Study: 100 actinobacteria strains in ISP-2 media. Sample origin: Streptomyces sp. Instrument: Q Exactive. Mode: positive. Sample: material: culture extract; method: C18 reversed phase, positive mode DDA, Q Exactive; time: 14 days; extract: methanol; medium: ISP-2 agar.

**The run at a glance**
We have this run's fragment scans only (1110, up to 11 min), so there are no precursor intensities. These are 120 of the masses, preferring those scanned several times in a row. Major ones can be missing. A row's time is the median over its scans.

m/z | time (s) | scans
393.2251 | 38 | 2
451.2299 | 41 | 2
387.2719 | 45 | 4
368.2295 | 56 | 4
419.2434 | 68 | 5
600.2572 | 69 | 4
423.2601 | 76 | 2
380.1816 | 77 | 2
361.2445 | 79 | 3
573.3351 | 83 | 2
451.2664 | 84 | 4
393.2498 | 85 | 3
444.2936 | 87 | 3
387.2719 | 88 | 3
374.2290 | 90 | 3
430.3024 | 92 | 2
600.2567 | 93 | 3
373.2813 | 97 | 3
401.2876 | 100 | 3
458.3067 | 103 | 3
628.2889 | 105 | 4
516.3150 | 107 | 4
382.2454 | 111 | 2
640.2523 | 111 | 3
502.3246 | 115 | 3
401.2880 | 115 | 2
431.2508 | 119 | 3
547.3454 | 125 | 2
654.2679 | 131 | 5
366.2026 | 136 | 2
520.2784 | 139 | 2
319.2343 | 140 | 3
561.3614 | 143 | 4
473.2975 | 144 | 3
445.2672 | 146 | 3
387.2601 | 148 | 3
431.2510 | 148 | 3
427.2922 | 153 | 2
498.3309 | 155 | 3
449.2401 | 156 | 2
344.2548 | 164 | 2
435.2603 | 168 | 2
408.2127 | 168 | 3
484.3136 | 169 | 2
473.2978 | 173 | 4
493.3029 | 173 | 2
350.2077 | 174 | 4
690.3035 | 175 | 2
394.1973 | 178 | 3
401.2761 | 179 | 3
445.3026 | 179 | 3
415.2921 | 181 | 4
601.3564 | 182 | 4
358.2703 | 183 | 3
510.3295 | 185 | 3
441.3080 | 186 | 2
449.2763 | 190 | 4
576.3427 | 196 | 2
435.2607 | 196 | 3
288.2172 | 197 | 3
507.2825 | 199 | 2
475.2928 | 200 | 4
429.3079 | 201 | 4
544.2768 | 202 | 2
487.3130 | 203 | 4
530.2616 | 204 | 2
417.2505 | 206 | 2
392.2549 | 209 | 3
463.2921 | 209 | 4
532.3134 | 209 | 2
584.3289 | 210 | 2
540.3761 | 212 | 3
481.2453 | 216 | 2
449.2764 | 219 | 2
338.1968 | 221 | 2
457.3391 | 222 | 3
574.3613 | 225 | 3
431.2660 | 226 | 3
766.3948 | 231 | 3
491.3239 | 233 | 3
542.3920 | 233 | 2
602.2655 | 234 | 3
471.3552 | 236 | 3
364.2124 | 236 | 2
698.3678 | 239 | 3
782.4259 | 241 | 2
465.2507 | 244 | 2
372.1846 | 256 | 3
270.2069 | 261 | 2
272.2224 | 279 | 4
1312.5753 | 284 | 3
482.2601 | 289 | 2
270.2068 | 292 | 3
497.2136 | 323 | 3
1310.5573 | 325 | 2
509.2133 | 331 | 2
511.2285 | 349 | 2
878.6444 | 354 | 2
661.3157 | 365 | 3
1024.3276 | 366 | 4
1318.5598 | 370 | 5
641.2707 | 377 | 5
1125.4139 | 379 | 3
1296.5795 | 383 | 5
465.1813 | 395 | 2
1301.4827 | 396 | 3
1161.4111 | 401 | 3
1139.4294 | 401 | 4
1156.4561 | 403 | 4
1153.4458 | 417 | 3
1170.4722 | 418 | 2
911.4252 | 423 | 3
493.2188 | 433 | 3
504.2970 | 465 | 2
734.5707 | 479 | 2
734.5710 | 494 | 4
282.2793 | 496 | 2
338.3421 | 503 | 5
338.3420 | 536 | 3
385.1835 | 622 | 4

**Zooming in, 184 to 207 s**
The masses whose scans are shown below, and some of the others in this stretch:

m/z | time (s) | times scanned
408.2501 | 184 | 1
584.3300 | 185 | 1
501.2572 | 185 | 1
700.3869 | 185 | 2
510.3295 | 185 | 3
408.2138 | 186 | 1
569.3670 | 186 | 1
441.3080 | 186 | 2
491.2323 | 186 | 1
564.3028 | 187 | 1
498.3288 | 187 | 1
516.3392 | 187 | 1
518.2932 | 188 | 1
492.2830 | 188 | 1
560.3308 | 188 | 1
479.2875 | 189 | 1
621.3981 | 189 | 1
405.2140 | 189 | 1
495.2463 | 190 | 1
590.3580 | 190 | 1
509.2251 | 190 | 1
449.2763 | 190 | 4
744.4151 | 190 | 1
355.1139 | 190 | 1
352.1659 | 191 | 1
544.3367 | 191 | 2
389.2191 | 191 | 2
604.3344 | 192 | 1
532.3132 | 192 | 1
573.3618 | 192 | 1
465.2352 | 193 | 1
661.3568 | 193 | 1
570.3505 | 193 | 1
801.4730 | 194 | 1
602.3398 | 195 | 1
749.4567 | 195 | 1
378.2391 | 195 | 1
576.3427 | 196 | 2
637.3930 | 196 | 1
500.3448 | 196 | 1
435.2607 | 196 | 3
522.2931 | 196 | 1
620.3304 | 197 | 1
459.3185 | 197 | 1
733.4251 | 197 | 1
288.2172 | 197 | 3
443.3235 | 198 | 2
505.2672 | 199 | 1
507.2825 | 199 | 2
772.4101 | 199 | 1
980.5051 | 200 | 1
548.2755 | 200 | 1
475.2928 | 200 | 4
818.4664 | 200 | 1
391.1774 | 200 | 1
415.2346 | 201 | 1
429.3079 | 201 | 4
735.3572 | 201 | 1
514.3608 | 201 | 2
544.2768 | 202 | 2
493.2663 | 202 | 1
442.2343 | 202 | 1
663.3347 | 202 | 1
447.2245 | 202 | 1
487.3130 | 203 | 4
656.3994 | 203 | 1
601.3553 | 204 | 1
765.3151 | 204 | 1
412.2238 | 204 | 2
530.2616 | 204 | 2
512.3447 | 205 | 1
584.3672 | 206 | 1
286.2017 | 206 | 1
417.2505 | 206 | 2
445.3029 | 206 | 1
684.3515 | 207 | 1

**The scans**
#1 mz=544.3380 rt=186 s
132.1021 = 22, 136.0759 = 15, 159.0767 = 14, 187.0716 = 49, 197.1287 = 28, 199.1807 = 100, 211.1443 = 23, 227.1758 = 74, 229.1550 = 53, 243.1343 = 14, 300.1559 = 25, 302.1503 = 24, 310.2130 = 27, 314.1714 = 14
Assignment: Tentative formulas, best first: C30H46N3O6+ 0.22. Low-mass fragments fit 159.0767 C6H11N2O3+, 136.0759 C8H10NO+, 132.1021 C6H14NO2+.

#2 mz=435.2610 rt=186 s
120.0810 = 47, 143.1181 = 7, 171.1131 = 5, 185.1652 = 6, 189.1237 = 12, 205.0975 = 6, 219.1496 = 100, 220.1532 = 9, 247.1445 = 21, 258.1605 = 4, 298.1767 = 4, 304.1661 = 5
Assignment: C22H35N4O5+; most likely C22H34N4O5 as [M+H]+. No structure assigned. Class: Polypeptides. A better scan would help confirm this.
Assigned peaks: 304.1661: C16H22N3O3+ | 298.1767: C14H24N3O4+ | 258.1605: C15H20N3O+ | 247.1445: C14H19N2O2+ | 219.1496: C13H19N2O+ | 205.0975: C11H13N2O2+ | 189.1237: C8H17N2O3+ | 185.1652: C10H21N2O+ | 171.1131: C8H15N2O2+ | 143.1181: C7H15N2O+ | 120.0810: C8H10N+

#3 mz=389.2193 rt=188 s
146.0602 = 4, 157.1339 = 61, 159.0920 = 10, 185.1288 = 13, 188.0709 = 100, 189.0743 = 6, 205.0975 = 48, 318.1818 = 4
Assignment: Tentatively CC(C)CC(NC(=O)C(C)N)C(=O)NC(Cc1c[nH]c2ccccc12)C(=O)O or a related isomer (C20H28N4O4, [M+H]+). Class: Polypeptides.
Candidates for C20H28N4O4 [M+H]+, with the chance of each: CC(C)CC(NC(=O)C(C)N)C(=O)NC(Cc1c[nH]c2ccccc12)C(=O)O, p=0.31 | CCC(C)C(NC(=O)C(C)N)C(=O)NC(Cc1c[nH]c2ccccc12)C(=O)O, p=0.04 | something else, p=0.65
Assigned peaks: 318.1818: C17H24N3O3+ (C3H5NO lost) | 205.0975: C11H13N2O2+ | 188.0709: C11H10NO2+ | 185.1288: C9H17N2O2+ | 159.0920: C10H11N2+ | 157.1339: C8H17N2O+ | 146.0602: C9H8NO+

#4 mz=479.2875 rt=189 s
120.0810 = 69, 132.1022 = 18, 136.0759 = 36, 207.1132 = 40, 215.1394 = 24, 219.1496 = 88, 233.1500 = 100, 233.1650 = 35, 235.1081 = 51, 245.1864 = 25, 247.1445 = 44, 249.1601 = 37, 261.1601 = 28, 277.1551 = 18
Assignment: C24H39N4O6+; most likely C24H38N4O6 as [M+H]+. No structure assigned.
Assigned peaks: 277.1551: C15H21N2O3+ | 261.1601: C15H21N2O2+ | 249.1601: C14H21N2O2+ | 247.1445: C14H19N2O2+ | 245.1864: C12H25N2O3+ | 235.1081: C12H15N2O3+ | 233.1650: C14H21N2O+ | 233.1500: C10H21N2O4+ | 219.1496: C13H19N2O+ | 215.1394: C10H19N2O3+ | 207.1132: C11H15N2O2+ | 136.0759: C8H10NO+ | 132.1022: C6H14NO2+ | 120.0810: C8H10N+

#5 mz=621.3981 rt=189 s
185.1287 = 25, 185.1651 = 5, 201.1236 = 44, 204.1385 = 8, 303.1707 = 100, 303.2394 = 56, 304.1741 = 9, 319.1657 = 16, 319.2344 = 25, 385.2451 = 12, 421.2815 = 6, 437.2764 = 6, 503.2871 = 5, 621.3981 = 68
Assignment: C31H53N6O7+; most likely C31H52N6O7 as [M+H]+. No structure assigned. Class: Benzene and substituted derivatives.
Assigned peaks: 621.3981: C31H53N6O7+ precursor | 503.2871: C26H39N4O6+ | 437.2764: C22H37N4O5+ | 421.2815: C22H37N4O4+ | 385.2451: C18H33N4O5+ | 319.2344: C14H31N4O4+ | 319.1657: C17H23N2O4+ | 303.2394: C14H31N4O3+ | 303.1707: C17H23N2O3+ | 204.1385: C13H18NO+ | 201.1236: C9H17N2O3+ | 185.1651: C10H21N2O+ | 185.1287: C9H17N2O2+

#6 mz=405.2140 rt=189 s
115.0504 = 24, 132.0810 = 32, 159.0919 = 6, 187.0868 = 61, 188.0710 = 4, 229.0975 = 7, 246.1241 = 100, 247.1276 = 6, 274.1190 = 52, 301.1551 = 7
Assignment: Tentatively CCC(C)C(NC(=O)C(Cc1c[nH]c2ccccc12)NC(=O)C(N)CO)C(=O)O or a related isomer (C20H28N4O5, [M+H]+). Class: Carboxylic acids and derivatives.
Candidates for C20H28N4O5 [M+H]+, with the chance of each: CCC(C)C(NC(=O)C(Cc1c[nH]c2ccccc12)NC(=O)C(N)CO)C(=O)O, p=0.14 | CC(C)CC(NC(=O)C(Cc1c[nH]c2ccccc12)NC(=O)C(N)CO)C(=O)O, p=0.10 | something else, p=0.76
Assigned peaks: 301.1551: C17H21N2O3+ | 274.1190: C14H16N3O3+ | 246.1241: C13H16N3O2+ | 229.0975: C13H13N2O2+ | 188.0710: C11H10NO2+ | 187.0868: C11H11N2O+ | 159.0919: C10H11N2+ | 132.0810: C9H10N+ | 115.0504: C4H7N2O2+

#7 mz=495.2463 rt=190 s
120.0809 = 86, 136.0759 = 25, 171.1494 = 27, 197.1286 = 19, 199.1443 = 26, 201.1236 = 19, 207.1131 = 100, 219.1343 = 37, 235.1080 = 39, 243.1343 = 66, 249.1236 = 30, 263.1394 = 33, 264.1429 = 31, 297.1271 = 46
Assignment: Low-mass fragments fit 171.1494 C9H19N2O+, 136.0759 C8H10NO+, 120.0809 C8H10N+.

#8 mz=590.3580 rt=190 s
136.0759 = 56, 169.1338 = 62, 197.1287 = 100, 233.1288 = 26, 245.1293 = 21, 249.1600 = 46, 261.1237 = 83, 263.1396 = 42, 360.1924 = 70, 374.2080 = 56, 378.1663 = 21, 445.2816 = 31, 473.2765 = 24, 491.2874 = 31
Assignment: Low-mass fragments fit 169.1338 C9H17N2O+, 136.0759 C8H10NO+.

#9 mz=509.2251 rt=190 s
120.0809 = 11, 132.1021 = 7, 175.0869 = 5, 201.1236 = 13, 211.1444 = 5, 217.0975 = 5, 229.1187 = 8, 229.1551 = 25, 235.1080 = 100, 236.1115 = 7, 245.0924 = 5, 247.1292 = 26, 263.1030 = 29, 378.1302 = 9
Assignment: C23H33N4O9+; most likely C23H32N4O9 as [M+H]+. No structure assigned. Class: Polypeptides.
Candidates for C23H32N4O9 [M+H]+, with the chance of each: CC(C)CC(NC(=O)C(CC(=O)O)NC(=O)C(Cc1ccccc1)NC(=O)C(N)CC(=O)O)C(=O)O (in silico), p=0.05 | CCC(C)C(NC(=O)C(CC(=O)O)NC(=O)C(Cc1ccccc1)NC(=O)C(N)CC(=O)O)C(=O)O (in silico), p=0.05 | something else, p=0.90
Assigned peaks: 378.1302: C17H20N3O7+ | 263.1030: C13H15N2O4+ | 247.1292: C10H19N2O5+ | 245.0924: C13H13N2O3+ | 235.1080: C12H15N2O3+ | 229.1551: C11H21N2O3+ | 229.1187: C10H17N2O4+ | 217.0975: C12H13N2O2+ | 211.1444: C11H19N2O2+ | 201.1236: C9H17N2O3+ | 175.0869: C10H11N2O+ | 132.1021: C6H14NO2+ | 120.0809: C8H10N+

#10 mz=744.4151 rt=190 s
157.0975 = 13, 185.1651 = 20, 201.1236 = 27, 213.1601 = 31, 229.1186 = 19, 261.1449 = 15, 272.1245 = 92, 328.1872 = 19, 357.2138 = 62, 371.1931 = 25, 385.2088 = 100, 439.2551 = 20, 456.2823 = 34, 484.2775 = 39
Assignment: Tentative formulas, best first: C33H58N7O12+ 0.22. Low-mass fragments fit 157.0975 C7H13N2O2+.

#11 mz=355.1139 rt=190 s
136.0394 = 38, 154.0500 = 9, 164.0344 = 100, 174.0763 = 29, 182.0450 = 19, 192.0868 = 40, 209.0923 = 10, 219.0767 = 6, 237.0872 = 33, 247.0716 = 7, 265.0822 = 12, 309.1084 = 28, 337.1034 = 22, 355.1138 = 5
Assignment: C15H19N2O8+; most likely C15H18N2O8 as [M+H]+. No structure assigned.
Assigned peaks: 355.1138: C15H19N2O8+ precursor | 337.1034: C15H17N2O7+ (H2O lost) | 309.1084: C14H17N2O6+ (CH2O2 lost) | 265.0822: C12H13N2O5+ (C3H6O3 lost) | 247.0716: C12H11N2O4+ | 237.0872: C11H13N2O4+ | 219.0767: C11H11N2O3+ | 209.0923: C10H13N2O3+ | 192.0868: C7H14NO5+ | 182.0450: C8H8NO4+ | 174.0763: C7H12NO4+ | 164.0344: C8H6NO3+ | 154.0500: C7H8NO3+ | 136.0394: C7H6NO2+

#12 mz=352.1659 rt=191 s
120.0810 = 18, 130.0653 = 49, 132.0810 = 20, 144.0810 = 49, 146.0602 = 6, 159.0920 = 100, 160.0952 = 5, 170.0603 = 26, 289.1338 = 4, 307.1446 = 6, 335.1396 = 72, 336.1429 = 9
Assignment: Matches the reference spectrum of Trp-Phe. Formula C20H21N3O3, ion [M+H]+, structure NC(Cc1c[nH]c2ccccc12)C(=O)NC(Cc1ccccc1)C(=O)O. Belongs to Organic acids and derivatives > Carboxylic acids and derivatives.
Assigned peaks: 335.1396: C20H19N2O3+ (NH3 lost) | 307.1446: C19H19N2O2+ (CH3NO lost) | 289.1338: C19H17N2O+ (CH5NO2 lost) | 170.0603: C11H8NO+ | 159.0920: C10H11N2+ tryptophan immonium | 146.0602: C9H8NO+ | 144.0810: C10H10N+ | 132.0810: C9H10N+ | 130.0653: C9H8N+ indolylmethyl (quinolinium) | 120.0810: C8H10N+ phenylalanine immonium

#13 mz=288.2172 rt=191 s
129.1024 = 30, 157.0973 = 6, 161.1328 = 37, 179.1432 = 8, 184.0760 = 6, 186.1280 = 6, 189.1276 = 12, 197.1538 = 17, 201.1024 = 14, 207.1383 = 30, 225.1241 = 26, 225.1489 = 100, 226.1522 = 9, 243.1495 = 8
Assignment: C15H30NO4+; most likely C15H26O4 as [M+NH4]+. No structure assigned.
Assigned peaks: 225.1489: C13H21O3+ | 207.1383: C13H19O2+ | 197.1538: C12H21O2+ (C3H9NO2 lost) | 189.1276: C13H17O+ | 186.1280: C13H16N+ | 179.1432: C12H19O+ | 161.1328: C12H17+

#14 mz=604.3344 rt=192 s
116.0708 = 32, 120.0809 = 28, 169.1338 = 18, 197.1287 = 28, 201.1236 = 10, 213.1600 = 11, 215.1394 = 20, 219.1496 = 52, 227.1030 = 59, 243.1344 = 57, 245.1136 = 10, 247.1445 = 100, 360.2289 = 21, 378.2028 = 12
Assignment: Ion formula probably C30H46N5O8+.
Assigned peaks: 378.2028: C19H28N3O5+ | 360.2289: C20H30N3O3+ | 247.1445: C14H19N2O2+ | 245.1136: C10H17N2O5+ | 243.1344: C11H19N2O4+ | 227.1030: C10H15N2O4+ | 219.1496: C13H19N2O+ | 215.1394: C10H19N2O3+ | 213.1600: C11H21N2O2+ | 201.1236: C9H17N2O3+ | 197.1287: C10H17N2O2+ | 169.1338: C9H17N2O+ | 120.0809: C8H10N+ | 116.0708: C5H10NO2+

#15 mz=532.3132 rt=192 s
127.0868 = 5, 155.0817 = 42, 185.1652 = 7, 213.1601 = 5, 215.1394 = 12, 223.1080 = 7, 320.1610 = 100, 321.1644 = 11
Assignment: C25H43N5NaO6+; most likely C25H43N5O6 as [M+Na]+. No structure assigned. Another ion of the same compound would help confirm this.
Assigned peaks: 320.1610: C16H22N3O4+ | 223.1080: C11H15N2O3+ | 215.1394: C10H19N2O3+ | 213.1601: C11H21N2O2+ | 185.1652: C10H21N2O+ | 155.0817: C7H11N2O2+ | 127.0868: C6H11N2O+

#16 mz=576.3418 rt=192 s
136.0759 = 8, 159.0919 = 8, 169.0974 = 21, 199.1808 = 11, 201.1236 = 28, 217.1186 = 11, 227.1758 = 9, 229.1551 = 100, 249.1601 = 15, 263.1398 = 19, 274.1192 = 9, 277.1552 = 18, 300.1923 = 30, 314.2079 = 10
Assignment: Tentative formulas, best first: C28H51ClN3O7+ 0.19. Low-mass fragments fit 169.0974 C8H13N2O2+, 159.0919 C10H11N2+, 136.0759 C8H10NO+.

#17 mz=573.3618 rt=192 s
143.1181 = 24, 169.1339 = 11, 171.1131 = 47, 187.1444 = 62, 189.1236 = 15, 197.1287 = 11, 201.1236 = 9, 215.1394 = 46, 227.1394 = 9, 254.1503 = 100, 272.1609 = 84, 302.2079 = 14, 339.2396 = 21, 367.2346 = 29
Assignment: C26H49N6O8+; most likely C26H48N6O8 as [M+H]+. No structure assigned.
Assigned peaks: 367.2346: C18H31N4O4+ | 339.2396: C17H31N4O3+ | 302.2079: C14H28N3O4+ | 272.1609: C12H22N3O4+ | 254.1503: C12H20N3O3+ | 227.1394: C11H19N2O3+ | 215.1394: C10H19N2O3+ | 201.1236: C9H17N2O3+ | 197.1287: C10H17N2O2+ | 189.1236: C8H17N2O3+ | 187.1444: C9H19N2O2+ | 171.1131: C8H15N2O2+ | 169.1339: C9H17N2O+ | 143.1181: C7H15N2O+

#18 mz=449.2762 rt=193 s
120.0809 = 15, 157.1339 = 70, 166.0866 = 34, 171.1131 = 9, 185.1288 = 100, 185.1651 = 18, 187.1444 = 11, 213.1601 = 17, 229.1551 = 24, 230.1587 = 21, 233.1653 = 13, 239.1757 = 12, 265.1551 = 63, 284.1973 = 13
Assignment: C23H37N4O5+; most likely C23H36N4O5 as [M+H]+. No structure assigned. Class: Polypeptides.
Assigned peaks: 284.1973: C14H26N3O3+ | 265.1551: C14H21N2O3+ | 239.1757: C13H23N2O2+ | 233.1653: C14H21N2O+ | 229.1551: C11H21N2O3+ | 213.1601: C11H21N2O2+ | 187.1444: C9H19N2O2+ | 185.1651: C10H21N2O+ | 185.1288: C9H17N2O2+ | 171.1131: C8H15N2O2+ | 166.0866: C9H12NO2+ | 157.1339: C8H17N2O+ | 120.0809: C8H10N+

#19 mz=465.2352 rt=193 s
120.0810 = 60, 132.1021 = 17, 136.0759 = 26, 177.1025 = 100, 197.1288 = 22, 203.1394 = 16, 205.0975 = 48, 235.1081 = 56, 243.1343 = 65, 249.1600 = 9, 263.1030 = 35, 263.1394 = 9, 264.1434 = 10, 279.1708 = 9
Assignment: C22H33N4O7+; most likely C22H32N4O7 as [M+H]+. No structure assigned. Class: Polypeptides.
Assigned peaks: 279.1708: C15H23N2O3+ | 263.1394: C14H19N2O3+ | 263.1030: C13H15N2O4+ | 249.1600: C14H21N2O2+ | 243.1343: C11H19N2O4+ | 235.1081: C12H15N2O3+ | 205.0975: C11H13N2O2+ | 203.1394: C9H19N2O3+ | 197.1288: C10H17N2O2+ | 177.1025: C10H13N2O+ | 136.0759: C8H10NO+ | 132.1021: C6H14NO2+ | 120.0810: C8H10N+

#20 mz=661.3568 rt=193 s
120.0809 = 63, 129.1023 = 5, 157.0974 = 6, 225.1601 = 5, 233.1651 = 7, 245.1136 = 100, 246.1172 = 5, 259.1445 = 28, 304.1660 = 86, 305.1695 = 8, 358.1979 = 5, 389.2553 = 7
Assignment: C32H49N6O9+; most likely C32H48N6O9 as [M+H]+. No structure assigned.
Assigned peaks: 389.2553: C21H33N4O3+ | 358.1979: C16H28N3O6+ | 304.1660: C16H22N3O3+ | 259.1445: C15H19N2O2+ | 245.1136: C10H17N2O5+ | 233.1651: C14H21N2O+ | 225.1601: C12H21N2O2+ | 157.0974: C7H13N2O2+ | 129.1023: C6H13N2O+ | 120.0809: C8H10N+

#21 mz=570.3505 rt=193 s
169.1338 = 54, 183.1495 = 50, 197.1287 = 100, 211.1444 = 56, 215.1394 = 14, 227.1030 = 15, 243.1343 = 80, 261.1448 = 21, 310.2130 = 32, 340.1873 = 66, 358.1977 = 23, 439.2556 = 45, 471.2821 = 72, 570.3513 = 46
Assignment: Tentatively CC(C)CC(NC(=O)C(CC(C)C)NC(=O)C1CCCN1C(=O)C(N)C(C)C)C(=O)NC(CCC(=O)O)C(=O)O or a related isomer (C27H47N5O8, [M+H]+). Class: Polypeptides.
Assigned peaks: 570.3513: C27H48N5O8+ precursor | 471.2821: C22H39N4O7+ (C5H9NO lost) | 439.2556: C21H35N4O6+ | 358.1977: C16H28N3O6+ | 340.1873: C16H26N3O5+ | 310.2130: C16H28N3O3+ | 261.1448: C11H21N2O5+ | 243.1343: C11H19N2O4+ | 227.1030: C10H15N2O4+ | 215.1394: C10H19N2O3+ | 211.1444: C11H19N2O2+ | 197.1287: C10H17N2O2+ | 183.1495: C10H19N2O+ | 169.1338: C9H17N2O+

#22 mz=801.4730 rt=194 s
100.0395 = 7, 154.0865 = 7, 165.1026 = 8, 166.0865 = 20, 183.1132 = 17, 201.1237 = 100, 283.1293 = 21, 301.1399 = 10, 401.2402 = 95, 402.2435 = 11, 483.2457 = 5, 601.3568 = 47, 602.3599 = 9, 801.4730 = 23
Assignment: Ion formula probably C36H65N8O12+.
Assigned peaks: 801.4730: C36H65N8O12+ precursor | 601.3568: C27H49N6O9+ | 301.1399: C13H21N2O6+ | 283.1293: C13H19N2O5+ | 201.1237: C9H17N2O3+ | 183.1132: C9H15N2O2+ | 166.0865: C9H12NO2+ | 165.1026: C9H13N2O+ | 154.0865: C8H12NO2+ | 100.0395: C4H6NO2+

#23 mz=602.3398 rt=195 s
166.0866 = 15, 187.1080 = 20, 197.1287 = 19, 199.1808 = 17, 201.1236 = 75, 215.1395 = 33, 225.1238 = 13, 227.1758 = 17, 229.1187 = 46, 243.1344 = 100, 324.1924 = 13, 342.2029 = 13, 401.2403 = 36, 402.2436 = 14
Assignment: C27H48N5O10+; most likely C27H47N5O10 as [M+H]+. No structure assigned.
Assigned peaks: 401.2403: C18H33N4O6+ | 342.2029: C16H28N3O5+ | 324.1924: C16H26N3O4+ | 243.1344: C11H19N2O4+ | 229.1187: C10H17N2O4+ | 227.1758: C12H23N2O2+ | 225.1238: C11H17N2O3+ | 215.1395: C10H19N2O3+ | 201.1236: C9H17N2O3+ | 199.1808: C11H23N2O+ | 197.1287: C10H17N2O2+ | 187.1080: C8H15N2O3+ | 166.0866: C9H12NO2+

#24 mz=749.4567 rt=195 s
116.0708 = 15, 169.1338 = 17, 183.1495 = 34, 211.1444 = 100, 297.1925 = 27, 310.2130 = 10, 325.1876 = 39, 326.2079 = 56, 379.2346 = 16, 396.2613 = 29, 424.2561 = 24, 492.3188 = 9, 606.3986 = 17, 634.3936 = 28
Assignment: Ion formula probably C36H61N8O9+.
Assigned peaks: 606.3986: C30H52N7O6+ | 424.2561: C20H34N5O5+ | 396.2613: C19H34N5O4+ | 326.2079: C16H28N3O4+ | 325.1876: C15H25N4O4+ | 310.2130: C16H28N3O3+ | 297.1925: C14H25N4O3+ | 211.1444: C11H19N2O2+ | 183.1495: C10H19N2O+ | 169.1338: C9H17N2O+ | 116.0708: C5H10NO2+

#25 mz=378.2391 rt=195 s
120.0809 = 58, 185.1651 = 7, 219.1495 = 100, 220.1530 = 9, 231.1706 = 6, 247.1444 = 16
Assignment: Tentatively Phe-Leu-Val, CC(C)CC(NC(=O)C(N)Cc1ccccc1)C(=O)NC(C(=O)O)C(C)C or a related isomer (C20H31N3O4, [M+H]+).
Assigned peaks: 247.1444: C14H19N2O2+ | 231.1706: C11H23N2O3+ | 219.1495: C13H19N2O+ | 185.1651: C10H21N2O+ | 120.0809: C8H10N+

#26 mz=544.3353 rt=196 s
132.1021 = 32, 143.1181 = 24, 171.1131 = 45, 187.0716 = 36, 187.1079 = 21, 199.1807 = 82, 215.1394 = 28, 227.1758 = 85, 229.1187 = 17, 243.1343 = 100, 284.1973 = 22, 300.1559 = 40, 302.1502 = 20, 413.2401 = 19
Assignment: Low-mass fragments fit 171.1131 C8H15N2O2+, 143.1181 C7H15N2O+, 132.1021 C6H14NO2+.

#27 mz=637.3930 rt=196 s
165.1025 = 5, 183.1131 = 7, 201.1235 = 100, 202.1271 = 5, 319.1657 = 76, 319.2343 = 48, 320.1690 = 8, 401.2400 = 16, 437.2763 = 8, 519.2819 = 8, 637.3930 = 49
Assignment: Tentatively legonoxamine A, NCCCCCN(O)C(=O)CCC(=O)NCCCCCN(O)C(=O)CCC(=O)NCCCCCN(O)C(=O)Cc1ccccc1 (C31H52N6O8, [M+H]+). Class: Benzene and substituted derivatives.
Candidates for C31H52N6O8 [M+H]+, with the chance of each: legonoxamine A, NCCCCCN(O)C(=O)CCC(=O)NCCCCCN(O)C(=O)CCC(=O)NCCCCCN(O)C(=O)Cc1ccccc1, p=0.56 | something else, p=0.44
Assigned peaks: 637.3930: C31H53N6O8+ precursor | 519.2819: C26H39N4O7+ | 437.2763: C22H37N4O5+ | 401.2400: C18H33N4O6+ | 319.2343: C14H31N4O4+ | 319.1657: C17H23N2O4+ | 201.1235: C9H17N2O3+ | 183.1131: C9H15N2O2+ | 165.1025: C9H13N2O+

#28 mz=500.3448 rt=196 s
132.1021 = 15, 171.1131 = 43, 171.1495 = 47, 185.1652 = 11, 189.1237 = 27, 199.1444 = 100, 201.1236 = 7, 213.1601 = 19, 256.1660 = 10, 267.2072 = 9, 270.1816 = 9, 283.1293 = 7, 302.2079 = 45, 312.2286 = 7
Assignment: C24H46N5O6+; most likely C24H45N5O6 as [M+H]+. No structure assigned.
Assigned peaks: 312.2286: C16H30N3O3+ | 302.2079: C14H28N3O4+ | 283.1293: C13H19N2O5+ | 270.1816: C13H24N3O3+ | 267.2072: C15H27N2O2+ | 256.1660: C12H22N3O3+ | 213.1601: C11H21N2O2+ | 201.1236: C9H17N2O3+ | 199.1444: C10H19N2O2+ | 189.1237: C8H17N2O3+ | 185.1652: C10H21N2O+ | 171.1495: C9H19N2O+ | 171.1131: C8H15N2O2+ | 132.1021: C6H14NO2+

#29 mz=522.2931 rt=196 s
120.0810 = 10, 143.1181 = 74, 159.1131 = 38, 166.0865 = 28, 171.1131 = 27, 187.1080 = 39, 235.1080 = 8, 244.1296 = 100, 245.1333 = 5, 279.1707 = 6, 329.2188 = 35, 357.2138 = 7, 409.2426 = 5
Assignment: C25H40N5O7+; most likely C25H39N5O7 as [M+H]+. No structure assigned. Class: Polypeptides.
Assigned peaks: 357.2138: C16H29N4O5+ | 329.2188: C15H29N4O4+ | 279.1707: C15H23N2O3+ | 244.1296: C10H18N3O4+ | 235.1080: C12H15N2O3+ | 187.1080: C8H15N2O3+ | 171.1131: C8H15N2O2+ | 166.0865: C9H12NO2+ | 159.1131: C7H15N2O2+ | 143.1181: C7H15N2O+ | 120.0810: C8H10N+

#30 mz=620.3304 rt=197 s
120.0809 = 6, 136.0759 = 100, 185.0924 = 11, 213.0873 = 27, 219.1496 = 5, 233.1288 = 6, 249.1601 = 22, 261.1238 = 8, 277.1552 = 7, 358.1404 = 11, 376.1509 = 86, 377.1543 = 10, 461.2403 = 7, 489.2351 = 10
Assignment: C30H46N5O9+; most likely C30H45N5O9 as [M+H]+. No structure assigned. Class: Polypeptides.
Assigned peaks: 489.2351: C24H33N4O7+ | 461.2403: C23H33N4O6+ | 376.1509: C18H22N3O6+ | 358.1404: C18H20N3O5+ | 277.1552: C15H21N2O3+ | 261.1238: C14H17N2O3+ | 249.1601: C14H21N2O2+ | 233.1288: C13H17N2O2+ | 219.1496: C13H19N2O+ | 213.0873: C9H13N2O4+ | 185.0924: C8H13N2O3+ | 136.0759: C8H10NO+ | 120.0809: C8H10N+

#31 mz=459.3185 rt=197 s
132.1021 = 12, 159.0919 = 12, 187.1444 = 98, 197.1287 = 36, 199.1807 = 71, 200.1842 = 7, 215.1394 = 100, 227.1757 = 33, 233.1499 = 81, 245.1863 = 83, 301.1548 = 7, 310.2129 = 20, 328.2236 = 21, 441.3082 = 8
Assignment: Ion formula probably C22H43N4O6+.
Assigned peaks: 441.3082: C22H41N4O5+ (H2O lost) | 328.2236: C16H30N3O4+ | 310.2129: C16H28N3O3+ | 245.1863: C12H25N2O3+ | 233.1499: C10H21N2O4+ | 227.1757: C12H23N2O2+ | 215.1394: C10H19N2O3+ | 199.1807: C11H23N2O+ | 197.1287: C10H17N2O2+ | 187.1444: C9H19N2O2+ | 159.0919: C10H11N2+ | 132.1021: C6H14NO2+

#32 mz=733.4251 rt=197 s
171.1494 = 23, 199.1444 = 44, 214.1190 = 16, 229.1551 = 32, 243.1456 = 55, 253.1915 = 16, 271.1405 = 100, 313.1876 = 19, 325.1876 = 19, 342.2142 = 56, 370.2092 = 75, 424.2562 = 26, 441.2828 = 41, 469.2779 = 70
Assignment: Ion formula probably C35H57N8O9+.
Assigned peaks: 469.2779: C21H37N6O6+ | 441.2828: C20H37N6O5+ | 424.2562: C20H34N5O5+ | 370.2092: C16H28N5O5+ | 342.2142: C15H28N5O4+ | 325.1876: C15H25N4O4+ | 313.1876: C14H25N4O4+ | 271.1405: C11H19N4O4+ | 253.1915: C14H25N2O2+ | 243.1456: C10H19N4O3+ | 229.1551: C11H21N2O3+ | 214.1190: C9H16N3O3+ | 199.1444: C10H19N2O2+ | 171.1494: C9H19N2O+

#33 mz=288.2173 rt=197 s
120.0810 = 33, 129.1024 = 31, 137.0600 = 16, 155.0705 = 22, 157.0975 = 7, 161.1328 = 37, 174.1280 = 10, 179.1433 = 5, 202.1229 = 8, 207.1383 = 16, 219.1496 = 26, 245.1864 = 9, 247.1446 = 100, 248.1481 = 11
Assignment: Ion formula C15H30NO4+; adduct and structure open. A better scan would help confirm this. Some main peaks are unassigned, so the spectrum may be mixed.

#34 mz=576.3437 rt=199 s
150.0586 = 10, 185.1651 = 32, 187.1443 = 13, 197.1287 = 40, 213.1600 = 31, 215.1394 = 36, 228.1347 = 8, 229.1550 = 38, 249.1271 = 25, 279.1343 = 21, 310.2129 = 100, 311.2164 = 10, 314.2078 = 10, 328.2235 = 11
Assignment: Ion formula probably C26H50N5O7S+. Class: Carboxylic acids and derivatives.
Assigned peaks: 328.2235: C16H30N3O4+ | 314.2078: C15H28N3O4+ | 310.2129: C16H28N3O3+ | 279.1343: C14H19N2O4+ | 229.1550: C11H21N2O3+ | 228.1347: C10H18N3O3+ | 215.1394: C10H19N2O3+ | 213.1600: C11H21N2O2+ | 197.1287: C10H17N2O2+ | 187.1443: C9H19N2O2+ | 185.1651: C10H21N2O+ | 150.0586: C5H12NO2S+

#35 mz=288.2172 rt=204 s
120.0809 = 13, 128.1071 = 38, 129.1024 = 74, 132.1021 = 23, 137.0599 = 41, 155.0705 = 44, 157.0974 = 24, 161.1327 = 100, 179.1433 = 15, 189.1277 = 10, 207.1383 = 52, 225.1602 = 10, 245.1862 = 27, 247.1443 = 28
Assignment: Ion formula probably C15H30NO4+.
Assigned peaks: 207.1383: C13H19O2+ | 189.1277: C13H17O+ | 179.1433: C12H19O+ | 161.1327: C12H17+ | 155.0705: C8H11O3+ | 137.0599: C8H9O2+ | 132.1021: C6H14NO2+ | 128.1071: C7H14NO+ | 120.0809: C8H10N+

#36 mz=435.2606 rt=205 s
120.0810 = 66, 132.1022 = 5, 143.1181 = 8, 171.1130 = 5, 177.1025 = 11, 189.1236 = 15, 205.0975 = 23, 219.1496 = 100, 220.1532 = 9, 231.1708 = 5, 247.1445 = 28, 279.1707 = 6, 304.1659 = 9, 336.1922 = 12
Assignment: C22H35N4O5+; most likely C22H34N4O5 as [M+H]+. No structure assigned. Class: Polypeptides. A better scan would help confirm this.
Assigned peaks: 336.1922: C17H26N3O4+ (C5H9NO lost) | 304.1659: C16H22N3O3+ | 279.1707: C15H23N2O3+ | 247.1445: C14H19N2O2+ | 231.1708: C11H23N2O3+ | 219.1496: C13H19N2O+ | 205.0975: C11H13N2O2+ | 189.1236: C8H17N2O3+ | 177.1025: C10H13N2O+ | 171.1130: C8H15N2O2+ | 143.1181: C7H15N2O+ | 132.1022: C6H14NO2+ | 120.0810: C8H10N+

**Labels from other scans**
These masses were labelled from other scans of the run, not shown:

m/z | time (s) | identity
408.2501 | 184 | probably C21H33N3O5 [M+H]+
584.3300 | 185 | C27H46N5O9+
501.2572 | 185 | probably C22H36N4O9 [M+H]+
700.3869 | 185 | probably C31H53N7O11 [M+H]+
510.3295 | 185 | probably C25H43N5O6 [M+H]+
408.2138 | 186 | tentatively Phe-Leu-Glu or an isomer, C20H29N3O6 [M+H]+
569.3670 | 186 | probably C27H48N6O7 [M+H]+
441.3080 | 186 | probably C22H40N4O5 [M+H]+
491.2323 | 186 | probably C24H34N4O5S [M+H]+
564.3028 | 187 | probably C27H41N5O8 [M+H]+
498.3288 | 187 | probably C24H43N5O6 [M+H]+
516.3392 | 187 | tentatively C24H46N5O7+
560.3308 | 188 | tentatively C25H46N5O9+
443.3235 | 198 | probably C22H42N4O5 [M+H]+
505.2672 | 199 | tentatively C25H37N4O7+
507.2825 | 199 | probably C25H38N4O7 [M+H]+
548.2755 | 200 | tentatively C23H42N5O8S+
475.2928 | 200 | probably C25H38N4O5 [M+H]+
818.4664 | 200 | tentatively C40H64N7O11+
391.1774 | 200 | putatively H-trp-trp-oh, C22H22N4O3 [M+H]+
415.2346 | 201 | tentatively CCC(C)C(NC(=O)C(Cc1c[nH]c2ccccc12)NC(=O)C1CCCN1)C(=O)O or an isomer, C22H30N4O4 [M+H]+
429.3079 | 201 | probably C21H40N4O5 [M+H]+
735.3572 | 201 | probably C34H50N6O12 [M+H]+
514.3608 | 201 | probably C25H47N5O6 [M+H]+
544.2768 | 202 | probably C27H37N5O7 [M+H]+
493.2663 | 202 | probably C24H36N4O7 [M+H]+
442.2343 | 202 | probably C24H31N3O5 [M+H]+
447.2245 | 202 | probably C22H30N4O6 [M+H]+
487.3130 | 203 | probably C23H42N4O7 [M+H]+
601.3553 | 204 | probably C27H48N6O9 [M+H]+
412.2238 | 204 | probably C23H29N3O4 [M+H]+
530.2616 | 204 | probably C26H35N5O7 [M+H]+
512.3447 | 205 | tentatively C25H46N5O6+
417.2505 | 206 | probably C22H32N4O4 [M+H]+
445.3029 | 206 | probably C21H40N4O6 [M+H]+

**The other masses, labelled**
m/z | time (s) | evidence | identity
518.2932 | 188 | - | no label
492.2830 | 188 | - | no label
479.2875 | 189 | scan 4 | probably C24H38N4O6 [M+H]+
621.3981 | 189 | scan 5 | probably C31H52N6O7 [M+H]+
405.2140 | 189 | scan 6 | tentatively CCC(C)C(NC(=O)C(Cc1c[nH]c2ccccc12)NC(=O)C(N)CO)C(=O)O or an isomer, C20H28N4O5 [M+H]+
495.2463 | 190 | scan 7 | no label
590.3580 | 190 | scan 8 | no label
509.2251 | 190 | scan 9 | probably C23H32N4O9 [M+H]+
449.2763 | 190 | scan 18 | probably C23H36N4O5 [M+H]+
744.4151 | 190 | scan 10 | no label
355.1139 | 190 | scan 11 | probably C15H18N2O8 [M+H]+
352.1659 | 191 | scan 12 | putatively Trp-Phe, C20H21N3O3 [M+H]+
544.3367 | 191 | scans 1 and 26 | no label
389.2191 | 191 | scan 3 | tentatively CC(C)CC(NC(=O)C(C)N)C(=O)NC(Cc1c[nH]c2ccccc12)C(=O)O or an isomer, C20H28N4O4 [M+H]+
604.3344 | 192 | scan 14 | tentatively C30H46N5O8+
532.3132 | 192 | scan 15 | probably C25H43N5O6 [M+Na]+
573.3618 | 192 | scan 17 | probably C26H48N6O8 [M+H]+
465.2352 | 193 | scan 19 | probably C22H32N4O7 [M+H]+
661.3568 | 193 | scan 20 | probably C32H48N6O9 [M+H]+
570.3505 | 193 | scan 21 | tentatively CC(C)CC(NC(=O)C(CC(C)C)NC(=O)C1CCCN1C(=O)C(N)C(C)C)C(=O)NC(CCC(=O)O)C(=O)O or an isomer, C27H47N5O8 [M+H]+
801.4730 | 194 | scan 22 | tentatively C36H65N8O12+
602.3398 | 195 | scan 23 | probably C27H47N5O10 [M+H]+
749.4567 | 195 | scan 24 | tentatively C36H61N8O9+
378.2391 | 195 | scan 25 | tentatively Phe-Leu-Val or an isomer, C20H31N3O4 [M+H]+
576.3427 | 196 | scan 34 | tentatively C26H50N5O7S+
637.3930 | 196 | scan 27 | tentatively legonoxamine A, C31H52N6O8 [M+H]+
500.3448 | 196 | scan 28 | probably C24H45N5O6 [M+H]+
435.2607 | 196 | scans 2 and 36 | probably C22H34N4O5 [M+H]+
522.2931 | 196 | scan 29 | probably C25H39N5O7 [M+H]+
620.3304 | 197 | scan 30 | probably C30H45N5O9 [M+H]+
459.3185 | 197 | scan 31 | tentatively C22H43N4O6+
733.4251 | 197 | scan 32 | tentatively C35H57N8O9+
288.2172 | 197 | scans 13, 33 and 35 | probably C15H26O4 [M+NH4]+
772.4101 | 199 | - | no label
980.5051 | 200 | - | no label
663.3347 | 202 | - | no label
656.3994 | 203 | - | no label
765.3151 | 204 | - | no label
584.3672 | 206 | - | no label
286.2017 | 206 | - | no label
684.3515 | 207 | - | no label